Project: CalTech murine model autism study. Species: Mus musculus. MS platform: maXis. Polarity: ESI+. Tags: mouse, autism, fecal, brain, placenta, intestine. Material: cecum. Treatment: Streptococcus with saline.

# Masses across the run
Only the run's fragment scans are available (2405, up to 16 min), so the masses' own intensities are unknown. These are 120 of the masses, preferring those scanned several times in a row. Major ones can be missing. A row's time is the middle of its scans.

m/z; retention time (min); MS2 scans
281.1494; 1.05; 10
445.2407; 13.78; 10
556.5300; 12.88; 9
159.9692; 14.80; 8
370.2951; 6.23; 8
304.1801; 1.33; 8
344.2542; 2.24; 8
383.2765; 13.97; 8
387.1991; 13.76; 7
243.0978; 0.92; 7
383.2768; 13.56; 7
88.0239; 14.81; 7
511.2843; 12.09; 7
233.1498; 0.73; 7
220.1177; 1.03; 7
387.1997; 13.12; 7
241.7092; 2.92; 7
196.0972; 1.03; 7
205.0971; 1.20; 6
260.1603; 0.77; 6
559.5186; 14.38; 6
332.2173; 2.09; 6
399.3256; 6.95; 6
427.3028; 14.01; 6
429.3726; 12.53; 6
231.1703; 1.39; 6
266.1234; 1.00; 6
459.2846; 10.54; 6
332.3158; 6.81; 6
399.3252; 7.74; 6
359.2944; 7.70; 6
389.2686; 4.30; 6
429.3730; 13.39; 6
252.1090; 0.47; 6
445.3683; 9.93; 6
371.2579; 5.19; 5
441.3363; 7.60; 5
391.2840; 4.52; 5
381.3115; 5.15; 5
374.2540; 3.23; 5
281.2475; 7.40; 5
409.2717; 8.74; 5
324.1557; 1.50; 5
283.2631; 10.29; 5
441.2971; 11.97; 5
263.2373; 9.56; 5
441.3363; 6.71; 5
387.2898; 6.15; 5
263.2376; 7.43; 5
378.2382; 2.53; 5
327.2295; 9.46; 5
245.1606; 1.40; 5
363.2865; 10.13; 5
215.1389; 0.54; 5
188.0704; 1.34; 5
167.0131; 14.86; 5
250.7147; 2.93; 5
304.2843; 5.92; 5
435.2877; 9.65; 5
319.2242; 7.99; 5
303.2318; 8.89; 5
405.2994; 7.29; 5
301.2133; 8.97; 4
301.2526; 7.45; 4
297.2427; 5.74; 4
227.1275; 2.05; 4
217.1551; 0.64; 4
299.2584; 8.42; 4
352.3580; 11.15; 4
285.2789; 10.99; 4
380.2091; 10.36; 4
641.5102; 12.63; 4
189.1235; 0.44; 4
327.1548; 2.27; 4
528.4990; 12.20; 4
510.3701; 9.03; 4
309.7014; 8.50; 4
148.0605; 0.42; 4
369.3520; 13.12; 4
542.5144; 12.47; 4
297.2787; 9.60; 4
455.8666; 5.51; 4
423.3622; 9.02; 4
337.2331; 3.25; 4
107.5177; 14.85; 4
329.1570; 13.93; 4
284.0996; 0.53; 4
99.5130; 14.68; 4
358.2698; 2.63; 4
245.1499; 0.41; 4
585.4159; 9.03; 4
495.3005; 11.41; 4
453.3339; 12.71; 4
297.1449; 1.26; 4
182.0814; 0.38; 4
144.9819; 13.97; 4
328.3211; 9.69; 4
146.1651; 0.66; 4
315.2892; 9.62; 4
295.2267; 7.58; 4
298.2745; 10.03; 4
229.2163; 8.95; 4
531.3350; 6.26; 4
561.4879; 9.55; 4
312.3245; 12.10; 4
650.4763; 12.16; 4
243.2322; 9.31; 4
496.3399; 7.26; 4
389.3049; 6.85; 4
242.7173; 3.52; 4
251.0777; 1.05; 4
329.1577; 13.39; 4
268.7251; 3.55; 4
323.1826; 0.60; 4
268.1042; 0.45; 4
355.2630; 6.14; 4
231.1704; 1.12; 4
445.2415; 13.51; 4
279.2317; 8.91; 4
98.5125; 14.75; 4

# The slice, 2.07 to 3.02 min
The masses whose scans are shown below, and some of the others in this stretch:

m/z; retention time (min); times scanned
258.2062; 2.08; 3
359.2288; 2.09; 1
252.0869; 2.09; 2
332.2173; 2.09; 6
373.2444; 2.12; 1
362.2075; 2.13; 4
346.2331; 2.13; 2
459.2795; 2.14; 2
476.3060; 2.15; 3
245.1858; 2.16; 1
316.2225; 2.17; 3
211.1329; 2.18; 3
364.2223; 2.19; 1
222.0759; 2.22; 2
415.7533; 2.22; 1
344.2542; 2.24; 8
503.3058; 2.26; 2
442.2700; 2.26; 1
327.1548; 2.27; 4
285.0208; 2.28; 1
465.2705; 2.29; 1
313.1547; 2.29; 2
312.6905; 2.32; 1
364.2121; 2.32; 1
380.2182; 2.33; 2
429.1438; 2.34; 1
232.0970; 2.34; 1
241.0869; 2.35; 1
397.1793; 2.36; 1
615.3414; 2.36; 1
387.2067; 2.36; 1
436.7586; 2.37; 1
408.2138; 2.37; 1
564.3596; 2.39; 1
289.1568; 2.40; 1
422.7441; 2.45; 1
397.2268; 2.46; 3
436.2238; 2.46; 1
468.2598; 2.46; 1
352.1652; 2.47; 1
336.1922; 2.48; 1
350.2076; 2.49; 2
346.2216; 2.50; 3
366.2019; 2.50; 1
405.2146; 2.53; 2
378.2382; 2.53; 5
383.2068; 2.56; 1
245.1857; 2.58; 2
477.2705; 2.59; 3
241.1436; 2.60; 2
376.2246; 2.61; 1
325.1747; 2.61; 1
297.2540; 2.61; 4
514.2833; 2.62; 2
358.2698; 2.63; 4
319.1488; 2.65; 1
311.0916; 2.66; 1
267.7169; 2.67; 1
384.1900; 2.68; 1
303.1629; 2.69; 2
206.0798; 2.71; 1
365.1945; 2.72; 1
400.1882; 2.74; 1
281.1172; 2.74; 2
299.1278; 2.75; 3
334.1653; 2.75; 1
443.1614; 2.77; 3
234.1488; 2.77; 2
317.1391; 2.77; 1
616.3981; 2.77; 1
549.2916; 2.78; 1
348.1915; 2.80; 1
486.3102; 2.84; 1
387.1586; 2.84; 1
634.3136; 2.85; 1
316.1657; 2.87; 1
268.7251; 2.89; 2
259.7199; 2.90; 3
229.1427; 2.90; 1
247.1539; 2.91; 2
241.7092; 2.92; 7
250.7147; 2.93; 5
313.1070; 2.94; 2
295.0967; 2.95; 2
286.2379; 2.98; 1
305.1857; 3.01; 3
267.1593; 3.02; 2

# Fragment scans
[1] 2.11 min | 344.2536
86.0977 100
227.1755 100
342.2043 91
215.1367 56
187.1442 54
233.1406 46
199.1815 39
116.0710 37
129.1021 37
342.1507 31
The ion is C17H34N3O4+. This scan alone may not settle the call.

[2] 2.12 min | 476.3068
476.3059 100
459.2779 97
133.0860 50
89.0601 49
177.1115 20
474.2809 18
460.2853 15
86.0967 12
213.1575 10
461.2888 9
Best ion formula, uncertain: C20H46NO11+.

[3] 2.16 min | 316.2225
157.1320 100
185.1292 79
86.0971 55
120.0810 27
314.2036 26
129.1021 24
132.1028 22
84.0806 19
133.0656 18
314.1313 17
The ion is C15H30N3O4+. This scan alone may not settle the call.

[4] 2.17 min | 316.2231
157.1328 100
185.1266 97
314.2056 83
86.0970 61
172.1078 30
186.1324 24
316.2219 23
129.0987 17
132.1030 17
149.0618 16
The ion is C15H30N3O4+. This scan alone may not settle the call.

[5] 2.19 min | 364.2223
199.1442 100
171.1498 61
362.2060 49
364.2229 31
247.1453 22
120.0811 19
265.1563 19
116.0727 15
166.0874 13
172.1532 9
Likely formula C19H29N3O4 ([M+H]+, ion C19H30N3O4+). (p = 0.78).
Fragment ions: 364.2229 C19H30N3O4+ precursor; 265.1563 C17H19N3+•; 247.1453 C14H19N2O2+; 199.1442 C10H19N2O2+; 171.1498 C9H19N2O+; 166.0874 C9H12NO2+; 120.0811 C8H10N+
Candidates for C19H29N3O4 [M+H]+, with the chance of each: Val-Val-Phe, CC(C)C(N)C(=O)NC(C(=O)NC(Cc1ccccc1)C(=O)O)C(C)C 0.14; CC(=O)NC(CCCCN(C)C)C(=O)NC(Cc1ccccc1)C(=O)O (in silico) 0.03; none of these 0.83

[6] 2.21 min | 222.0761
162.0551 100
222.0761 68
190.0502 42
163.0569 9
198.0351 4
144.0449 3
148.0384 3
The ion is C11H12NO4+. This scan alone may not settle the call. (p = 0.97).
Fragment ions: 222.0761 C11H12NO4+ precursor; 190.0502 C10H8NO3+ (loss of CH4O); 162.0551 C9H8NO2+ (loss of C2H4O2)

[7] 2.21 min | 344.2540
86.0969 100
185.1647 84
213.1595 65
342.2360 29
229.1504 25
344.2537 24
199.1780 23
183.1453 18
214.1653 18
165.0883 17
Likely formula C17H33N3O4 ([M+H]+, ion C17H34N3O4+). (p = 0.93). Likely class: Polypeptides. This scan alone may not settle the call.
Fragment ions: 344.2537 C17H34N3O4+ precursor; 213.1595 C11H21N2O2+; 185.1647 C10H21N2O+; 86.0969 C5H12N+

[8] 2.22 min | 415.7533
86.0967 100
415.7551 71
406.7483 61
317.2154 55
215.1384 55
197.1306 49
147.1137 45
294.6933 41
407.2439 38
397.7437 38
Mass differences fit H2O to 397.7437. Small ions: 86.0967 C5H12N+. Often a marker: 86.0967 (leucine or isoleucine immonium); isomers are possible.

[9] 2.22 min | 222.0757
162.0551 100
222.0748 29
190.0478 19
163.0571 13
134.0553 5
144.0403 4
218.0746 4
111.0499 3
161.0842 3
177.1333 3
The ion is C11H12NO4+. This scan alone may not settle the call. (p = 0.97).
Fragment ions: 222.0748 C11H12NO4+ precursor; 162.0551 C9H8NO2+ (loss of C2H4O2)

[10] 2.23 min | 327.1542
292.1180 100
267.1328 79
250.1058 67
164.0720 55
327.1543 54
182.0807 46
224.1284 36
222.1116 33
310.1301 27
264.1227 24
The ion is C15H23N2O6+. (p = 0.99).
Fragment ions: 327.1543 C15H23N2O6+ precursor; 310.1301 C15H20NO6+ (loss of NH3); 292.1180 C15H18NO5+ (loss of H2O + NH3); 267.1328 C13H19N2O4+ (loss of C2H4O2); 264.1227 C14H18NO4+ (loss of CH5NO2); 224.1284 C12H18NO3+; 222.1116 C12H16NO3+; 182.0807 C9H12NO3+

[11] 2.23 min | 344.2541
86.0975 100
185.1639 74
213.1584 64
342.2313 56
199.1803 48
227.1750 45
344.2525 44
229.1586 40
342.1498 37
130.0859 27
The ion is C17H34N3O4+. This scan alone may not settle the call.

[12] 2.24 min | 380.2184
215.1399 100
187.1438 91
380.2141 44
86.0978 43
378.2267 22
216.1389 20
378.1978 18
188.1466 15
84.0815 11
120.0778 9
Likely formula C19H29N3O5 ([M+H]+, ion C19H30N3O5+). (p = 0.75).
Fragment ions: 380.2141 C19H30N3O5+ precursor; 216.1389 C14H18NO+; 215.1399 C10H19N2O3+; 187.1438 C9H19N2O2+; 84.0815 C5H10N+
Candidates for C19H29N3O5 [M+H]+, with the chance of each: Thr-Ile-Phe, CCC(C)C(NC(=O)C(N)C(C)O)C(=O)NC(Cc1ccccc1)C(=O)O 0.31; Thr-Leu-Phe, CC(C)CC(NC(=O)C(N)C(C)O)C(=O)NC(Cc1ccccc1)C(=O)O 0.11; Ile-Thr-Phe, CCC(C)C(N)C(=O)NC(C(=O)NC(Cc1ccccc1)C(=O)O)C(C)O 0.04; none of these 0.54

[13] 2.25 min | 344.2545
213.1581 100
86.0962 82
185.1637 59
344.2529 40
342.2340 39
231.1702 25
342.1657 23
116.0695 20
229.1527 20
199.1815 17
The ion is C17H34N3O4+. This scan alone may not settle the call.

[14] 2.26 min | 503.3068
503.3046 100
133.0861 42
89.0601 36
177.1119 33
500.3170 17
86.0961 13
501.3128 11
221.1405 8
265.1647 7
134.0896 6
Small ions: 133.0861 C6H13O3+, 89.0601 C4H9O2+, 86.0961 C5H12N+. Often a marker: 133.0861 (polyethylene glycol unit), 89.0601 (polyethylene glycol unit), 86.0961 (leucine or isoleucine immonium); isomers are possible.

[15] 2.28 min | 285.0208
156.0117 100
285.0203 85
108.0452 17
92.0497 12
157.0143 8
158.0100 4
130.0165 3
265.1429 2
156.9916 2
[M+H]+, C10H9ClN4O2S, Nc1ccc(S(=O)(=O)Nc2ccc(Cl)nn2)cc1, Sulfachloropyridazine [level 2] The isomer Sulfaclozine (Nc1ccc(S(=O)(=O)Nc2cncc(Cl)n2)cc1) fits about as well.
Fragment ions: 285.0203 C10H10ClN4O2S+ precursor; 156.0117 C6H6NO2S+; 130.0165 C4H5ClN3+; 108.0452 C6H6NO+; 92.0497 C6H6N+

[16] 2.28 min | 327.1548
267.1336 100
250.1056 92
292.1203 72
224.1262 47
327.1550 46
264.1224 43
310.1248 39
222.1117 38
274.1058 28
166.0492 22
The ion is C15H23N2O6+. This scan alone may not settle the call.

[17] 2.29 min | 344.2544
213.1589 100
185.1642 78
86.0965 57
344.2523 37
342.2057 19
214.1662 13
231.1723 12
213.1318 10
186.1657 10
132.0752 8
Tentatively Ile-Val-Leu, CCC(C)C(N)C(=O)NC(C(=O)NC(CC(C)C)C(=O)O)C(C)C or a related isomer (C17H33N3O4, [M+H]+). (p = 0.50). Likely class: Polypeptides.
Fragment ions: 344.2523 C17H34N3O4+ precursor; 231.1723 C14H21N3+•; 213.1589 C11H21N2O2+; 185.1642 C10H21N2O+; 86.0965 C5H12N+

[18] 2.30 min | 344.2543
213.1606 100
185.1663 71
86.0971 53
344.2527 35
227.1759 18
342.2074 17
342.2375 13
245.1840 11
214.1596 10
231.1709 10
Tentatively Ile-Val-Leu, CCC(C)C(N)C(=O)NC(C(=O)NC(CC(C)C)C(=O)O)C(C)C or a related isomer (C17H33N3O4, [M+H]+). (p = 0.50). Likely class: Polypeptides.
Fragment ions: 344.2527 C17H34N3O4+ precursor; 231.1709 C11H23N2O3+; 227.1759 C12H23N2O2+; 214.1596 C15H20N+; 213.1606 C11H21N2O2+; 86.0971 C5H12N+

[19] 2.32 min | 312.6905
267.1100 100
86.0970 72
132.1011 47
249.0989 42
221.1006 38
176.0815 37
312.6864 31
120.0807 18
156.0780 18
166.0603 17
Small ions: 86.0970 C5H12N+. Often a marker: 86.0970 (leucine or isoleucine immonium); isomers are possible.

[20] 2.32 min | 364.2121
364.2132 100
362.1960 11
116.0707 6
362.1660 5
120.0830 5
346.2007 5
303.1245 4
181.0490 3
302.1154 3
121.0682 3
Best ion formula, uncertain: C20H30NO5+.

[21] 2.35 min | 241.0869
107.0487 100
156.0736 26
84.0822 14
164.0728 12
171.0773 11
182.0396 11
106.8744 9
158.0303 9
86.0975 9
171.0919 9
No annotation.

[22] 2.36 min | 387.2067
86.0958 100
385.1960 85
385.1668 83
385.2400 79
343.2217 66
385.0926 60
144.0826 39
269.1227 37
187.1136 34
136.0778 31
Small ions: 86.0958 C5H12N+. Often a marker: 86.0958 (leucine or isoleucine immonium); isomers are possible.

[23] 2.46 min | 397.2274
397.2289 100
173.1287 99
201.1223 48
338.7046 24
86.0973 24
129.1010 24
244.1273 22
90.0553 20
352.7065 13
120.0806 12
Small ions: 173.1287 C8H17N2O2+, 120.0806 C8H10N+, 90.0553 C3H8NO2+, 86.0973 C5H12N+. Often a marker: 86.0973 (leucine or isoleucine immonium); isomers are possible.

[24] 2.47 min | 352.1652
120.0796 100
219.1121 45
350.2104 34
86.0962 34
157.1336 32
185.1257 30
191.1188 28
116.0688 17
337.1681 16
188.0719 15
Small ions: 157.1336 C8H17N2O+, 86.0962 C5H12N+. Often a marker: 86.0962 (leucine or isoleucine immonium); isomers are possible.

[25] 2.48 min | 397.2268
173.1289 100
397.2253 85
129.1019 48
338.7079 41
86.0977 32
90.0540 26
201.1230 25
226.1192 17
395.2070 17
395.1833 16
Unassigned.

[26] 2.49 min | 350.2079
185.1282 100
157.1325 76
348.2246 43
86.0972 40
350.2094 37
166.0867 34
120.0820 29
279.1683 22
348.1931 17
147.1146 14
Likely formula C18H27N3O4 ([M+H]+, ion C18H28N3O4+).

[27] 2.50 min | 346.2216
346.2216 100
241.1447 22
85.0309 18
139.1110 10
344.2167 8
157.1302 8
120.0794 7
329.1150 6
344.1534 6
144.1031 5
No confident match or formula.

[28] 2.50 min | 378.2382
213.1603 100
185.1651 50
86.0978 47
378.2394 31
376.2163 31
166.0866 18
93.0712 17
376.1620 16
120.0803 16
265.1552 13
Best ion formula, uncertain: C20H32N3O4+. (p = 0.89).
Fragment ions: 378.2394 C20H32N3O4+ precursor; 265.1552 C14H21N2O3+; 213.1603 C11H21N2O2+; 185.1651 C10H21N2O+; 166.0866 C9H12NO2+; 120.0803 C8H10N+
Candidates for C20H31N3O4 [M+H]+, with the chance of each: Val-Ile-Phe, CCC(C)C(NC(=O)C(N)C(C)C)C(=O)NC(Cc1ccccc1)C(=O)O 0.07; Leu-Val-Phe, CC(C)CC(N)C(=O)NC(C(=O)NC(Cc1ccccc1)C(=O)O)C(C)C 0.06; Ile-Val-Phe, CCC(C)C(N)C(=O)NC(C(=O)NC(Cc1ccccc1)C(=O)O)C(C)C 0.06; none of these 0.81

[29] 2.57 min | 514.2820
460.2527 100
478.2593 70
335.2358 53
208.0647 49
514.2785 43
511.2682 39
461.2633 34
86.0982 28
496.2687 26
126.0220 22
Likely formula C26H43NO7S ([M+H]+, ion C26H44NO7S+).

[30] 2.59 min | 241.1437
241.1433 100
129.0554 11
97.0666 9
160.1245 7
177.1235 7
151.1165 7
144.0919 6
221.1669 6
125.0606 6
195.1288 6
Best ion formula, uncertain: C13H21O4+.

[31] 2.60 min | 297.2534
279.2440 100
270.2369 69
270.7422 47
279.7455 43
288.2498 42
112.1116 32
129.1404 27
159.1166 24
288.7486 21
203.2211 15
Best ion formula, uncertain: C17H33N2O2+. Some main peaks are unassigned, so the spectrum may be mixed.

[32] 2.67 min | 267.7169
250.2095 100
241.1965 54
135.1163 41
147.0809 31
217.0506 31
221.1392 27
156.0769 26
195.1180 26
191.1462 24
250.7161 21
No annotation.

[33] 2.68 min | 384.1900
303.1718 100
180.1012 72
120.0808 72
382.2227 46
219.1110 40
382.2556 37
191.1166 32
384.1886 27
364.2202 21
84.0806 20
Small ions: 120.0808 C8H10N+, 84.0806 C5H10N+. Often a marker: 120.0808 (phenylalanine immonium), 84.0806 (lysine or pipecolate immonium); isomers are possible.

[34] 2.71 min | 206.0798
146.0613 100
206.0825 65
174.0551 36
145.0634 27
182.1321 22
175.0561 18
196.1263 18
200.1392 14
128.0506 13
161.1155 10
Unknown.

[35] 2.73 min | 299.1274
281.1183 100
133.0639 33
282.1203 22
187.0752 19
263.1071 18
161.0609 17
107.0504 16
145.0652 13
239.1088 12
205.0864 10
The ion is C18H19O4+. Another ion of the same compound would help confirm this. (p = 0.91).
Fragment ions: 281.1183 C18H17O3+ (loss of H2O); 263.1071 C18H15O2+ (loss of 2 H2O); 205.0864 C12H13O3+ (loss of C6H6O); 187.0752 C12H11O2+; 145.0652 C10H9O+; 133.0639 C9H9O+

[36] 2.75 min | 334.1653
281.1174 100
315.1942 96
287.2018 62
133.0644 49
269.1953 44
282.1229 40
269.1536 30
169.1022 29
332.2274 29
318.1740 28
Best ion formula, uncertain: C18H24NO5+. Some main peaks are unassigned, so the spectrum may be mixed.

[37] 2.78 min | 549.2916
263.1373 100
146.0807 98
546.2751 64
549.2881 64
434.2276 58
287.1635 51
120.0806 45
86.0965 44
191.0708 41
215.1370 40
Small ions: 146.0807 C6H12NO3+, 120.0806 C8H10N+, 86.0965 C5H12N+. Often a marker: 120.0806 (phenylalanine immonium), 86.0965 (leucine or isoleucine immonium); isomers are possible.

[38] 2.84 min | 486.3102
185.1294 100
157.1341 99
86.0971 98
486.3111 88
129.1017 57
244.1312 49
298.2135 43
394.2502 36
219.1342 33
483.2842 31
Small ions: 157.1341 C8H17N2O+, 86.0971 C5H12N+. Often a marker: 86.0971 (leucine or isoleucine immonium); isomers are possible.

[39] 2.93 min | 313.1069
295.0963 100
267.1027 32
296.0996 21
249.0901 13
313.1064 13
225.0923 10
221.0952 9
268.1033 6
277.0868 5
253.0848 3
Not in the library, but it fragments like Hydrangenol (O=C1OC(c2ccc(O)cc2)Cc2cccc(O)c21) offset by +56.0262 = +C3H4O. Likely C18H16O5, observed as [M+H]+. The formula is firmer than the structure.
Fragment ions: 313.1064 C18H17O5+ precursor; 295.0963 C18H15O4+ (loss of H2O); 277.0868 C18H13O3+ (loss of 2 H2O); 267.1027 C17H15O3+ (loss of CH2O2); 249.0901 C17H13O2+ (loss of CH2O2 + H2O); 225.0923 C15H13O2+ (loss of C3H4O3); 221.0952 C16H13O+ (loss of C2H4O4)

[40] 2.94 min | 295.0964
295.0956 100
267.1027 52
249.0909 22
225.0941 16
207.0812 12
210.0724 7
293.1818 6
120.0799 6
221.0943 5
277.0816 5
Appears at about the same time as scan 39, and the two masses fit one molecule, C18H16O5, as [M+H]+ there and [M+H-H2O]+ here. Going by this scan only: Mass differences fit CO to 267.1027, CH2O2 to 249.0909.

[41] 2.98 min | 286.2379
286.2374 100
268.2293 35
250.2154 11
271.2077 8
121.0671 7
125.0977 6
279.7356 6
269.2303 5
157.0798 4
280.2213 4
Best ion formula, uncertain: C16H32NO3+.

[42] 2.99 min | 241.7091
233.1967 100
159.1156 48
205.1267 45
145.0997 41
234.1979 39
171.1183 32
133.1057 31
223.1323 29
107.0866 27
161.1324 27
Unassigned.

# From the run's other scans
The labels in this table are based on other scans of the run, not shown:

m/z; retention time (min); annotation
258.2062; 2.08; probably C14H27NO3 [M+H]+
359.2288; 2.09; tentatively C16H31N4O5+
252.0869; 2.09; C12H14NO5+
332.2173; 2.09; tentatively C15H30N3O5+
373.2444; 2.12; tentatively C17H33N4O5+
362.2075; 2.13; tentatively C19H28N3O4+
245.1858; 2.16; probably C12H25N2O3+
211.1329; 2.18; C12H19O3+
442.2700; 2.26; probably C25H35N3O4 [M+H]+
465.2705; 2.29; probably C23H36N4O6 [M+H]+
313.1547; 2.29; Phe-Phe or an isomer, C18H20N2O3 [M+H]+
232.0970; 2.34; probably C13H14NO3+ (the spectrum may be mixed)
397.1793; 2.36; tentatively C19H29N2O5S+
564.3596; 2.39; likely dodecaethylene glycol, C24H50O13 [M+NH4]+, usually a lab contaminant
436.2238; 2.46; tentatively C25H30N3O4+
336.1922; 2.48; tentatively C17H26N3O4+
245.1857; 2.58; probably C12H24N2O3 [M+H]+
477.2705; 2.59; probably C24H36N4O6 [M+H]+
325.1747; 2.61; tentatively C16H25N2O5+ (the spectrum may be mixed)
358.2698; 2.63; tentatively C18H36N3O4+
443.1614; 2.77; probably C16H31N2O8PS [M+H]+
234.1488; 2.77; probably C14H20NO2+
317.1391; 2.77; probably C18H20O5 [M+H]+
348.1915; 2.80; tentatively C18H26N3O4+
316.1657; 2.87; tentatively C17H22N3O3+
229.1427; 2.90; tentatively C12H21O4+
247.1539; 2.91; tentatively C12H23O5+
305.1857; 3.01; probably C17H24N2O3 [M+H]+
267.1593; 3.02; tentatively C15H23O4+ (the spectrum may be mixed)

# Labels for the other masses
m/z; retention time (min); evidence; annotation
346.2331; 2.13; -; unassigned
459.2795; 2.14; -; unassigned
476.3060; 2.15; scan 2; tentatively C20H46NO11+
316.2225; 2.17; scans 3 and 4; probably C15H30N3O4+
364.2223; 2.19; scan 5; probably C19H29N3O4 [M+H]+
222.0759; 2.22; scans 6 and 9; probably C11H12NO4+
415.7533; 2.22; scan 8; unassigned
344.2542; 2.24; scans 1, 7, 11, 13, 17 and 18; tentatively Ile-Val-Leu or an isomer, C17H33N3O4 [M+H]+
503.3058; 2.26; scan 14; unassigned
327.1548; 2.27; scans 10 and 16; C15H23N2O6+
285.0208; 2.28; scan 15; putatively Sulfachloropyridazine or an isomer, C10H9ClN4O2S [M+H]+, often an added standard
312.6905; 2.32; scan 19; unassigned
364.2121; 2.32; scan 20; tentatively C20H30NO5+
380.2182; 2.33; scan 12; probably C19H29N3O5 [M+H]+
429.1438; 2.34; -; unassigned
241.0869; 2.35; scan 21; unassigned
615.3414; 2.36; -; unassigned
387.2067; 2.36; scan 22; unassigned
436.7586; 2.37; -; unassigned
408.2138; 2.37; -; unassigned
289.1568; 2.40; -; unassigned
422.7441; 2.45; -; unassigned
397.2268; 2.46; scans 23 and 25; unassigned
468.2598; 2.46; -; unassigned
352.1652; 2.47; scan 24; unassigned
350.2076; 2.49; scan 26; probably C18H27N3O4 [M+H]+
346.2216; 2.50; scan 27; unassigned
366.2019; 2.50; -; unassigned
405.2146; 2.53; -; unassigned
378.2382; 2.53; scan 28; tentatively C20H32N3O4+
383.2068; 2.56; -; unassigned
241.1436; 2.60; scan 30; tentatively C13H21O4+
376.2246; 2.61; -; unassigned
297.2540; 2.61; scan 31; tentatively C17H33N2O2+ (the spectrum may be mixed)
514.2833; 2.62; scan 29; probably C26H43NO7S [M+H]+
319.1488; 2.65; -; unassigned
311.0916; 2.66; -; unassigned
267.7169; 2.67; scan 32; unassigned
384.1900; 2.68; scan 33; unassigned
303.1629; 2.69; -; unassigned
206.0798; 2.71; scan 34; unassigned
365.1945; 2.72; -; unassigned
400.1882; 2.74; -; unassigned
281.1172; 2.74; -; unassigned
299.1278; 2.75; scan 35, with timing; probably [M+H-H2O]+ of the molecule that gives 317.1391 (C18H20O5)
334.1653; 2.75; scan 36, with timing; probably [M+NH4]+ of the molecule that gives 317.1391 (C18H20O5)
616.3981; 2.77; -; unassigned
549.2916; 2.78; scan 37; unassigned
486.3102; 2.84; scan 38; unassigned
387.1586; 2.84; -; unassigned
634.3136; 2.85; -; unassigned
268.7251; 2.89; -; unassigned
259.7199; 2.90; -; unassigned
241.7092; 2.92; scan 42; unassigned
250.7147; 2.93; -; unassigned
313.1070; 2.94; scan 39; probably C18H16O5 [M+H]+
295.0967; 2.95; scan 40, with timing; probably [M+H-H2O]+ of the molecule that gives 313.1070 (C18H16O5)
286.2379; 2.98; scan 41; tentatively C16H32NO3+

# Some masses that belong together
- At 2.77 min, 3 masses probably come from one molecule, C18H20O5: 317.1391 [M+H]+, 334.1653 [M+NH4]+ and 299.1278 [M+H-H2O]+.
- At 2.94 min, 2 masses probably come from one molecule, C18H16O5: 313.1070 [M+H]+ and 295.0967 [M+H-H2O]+.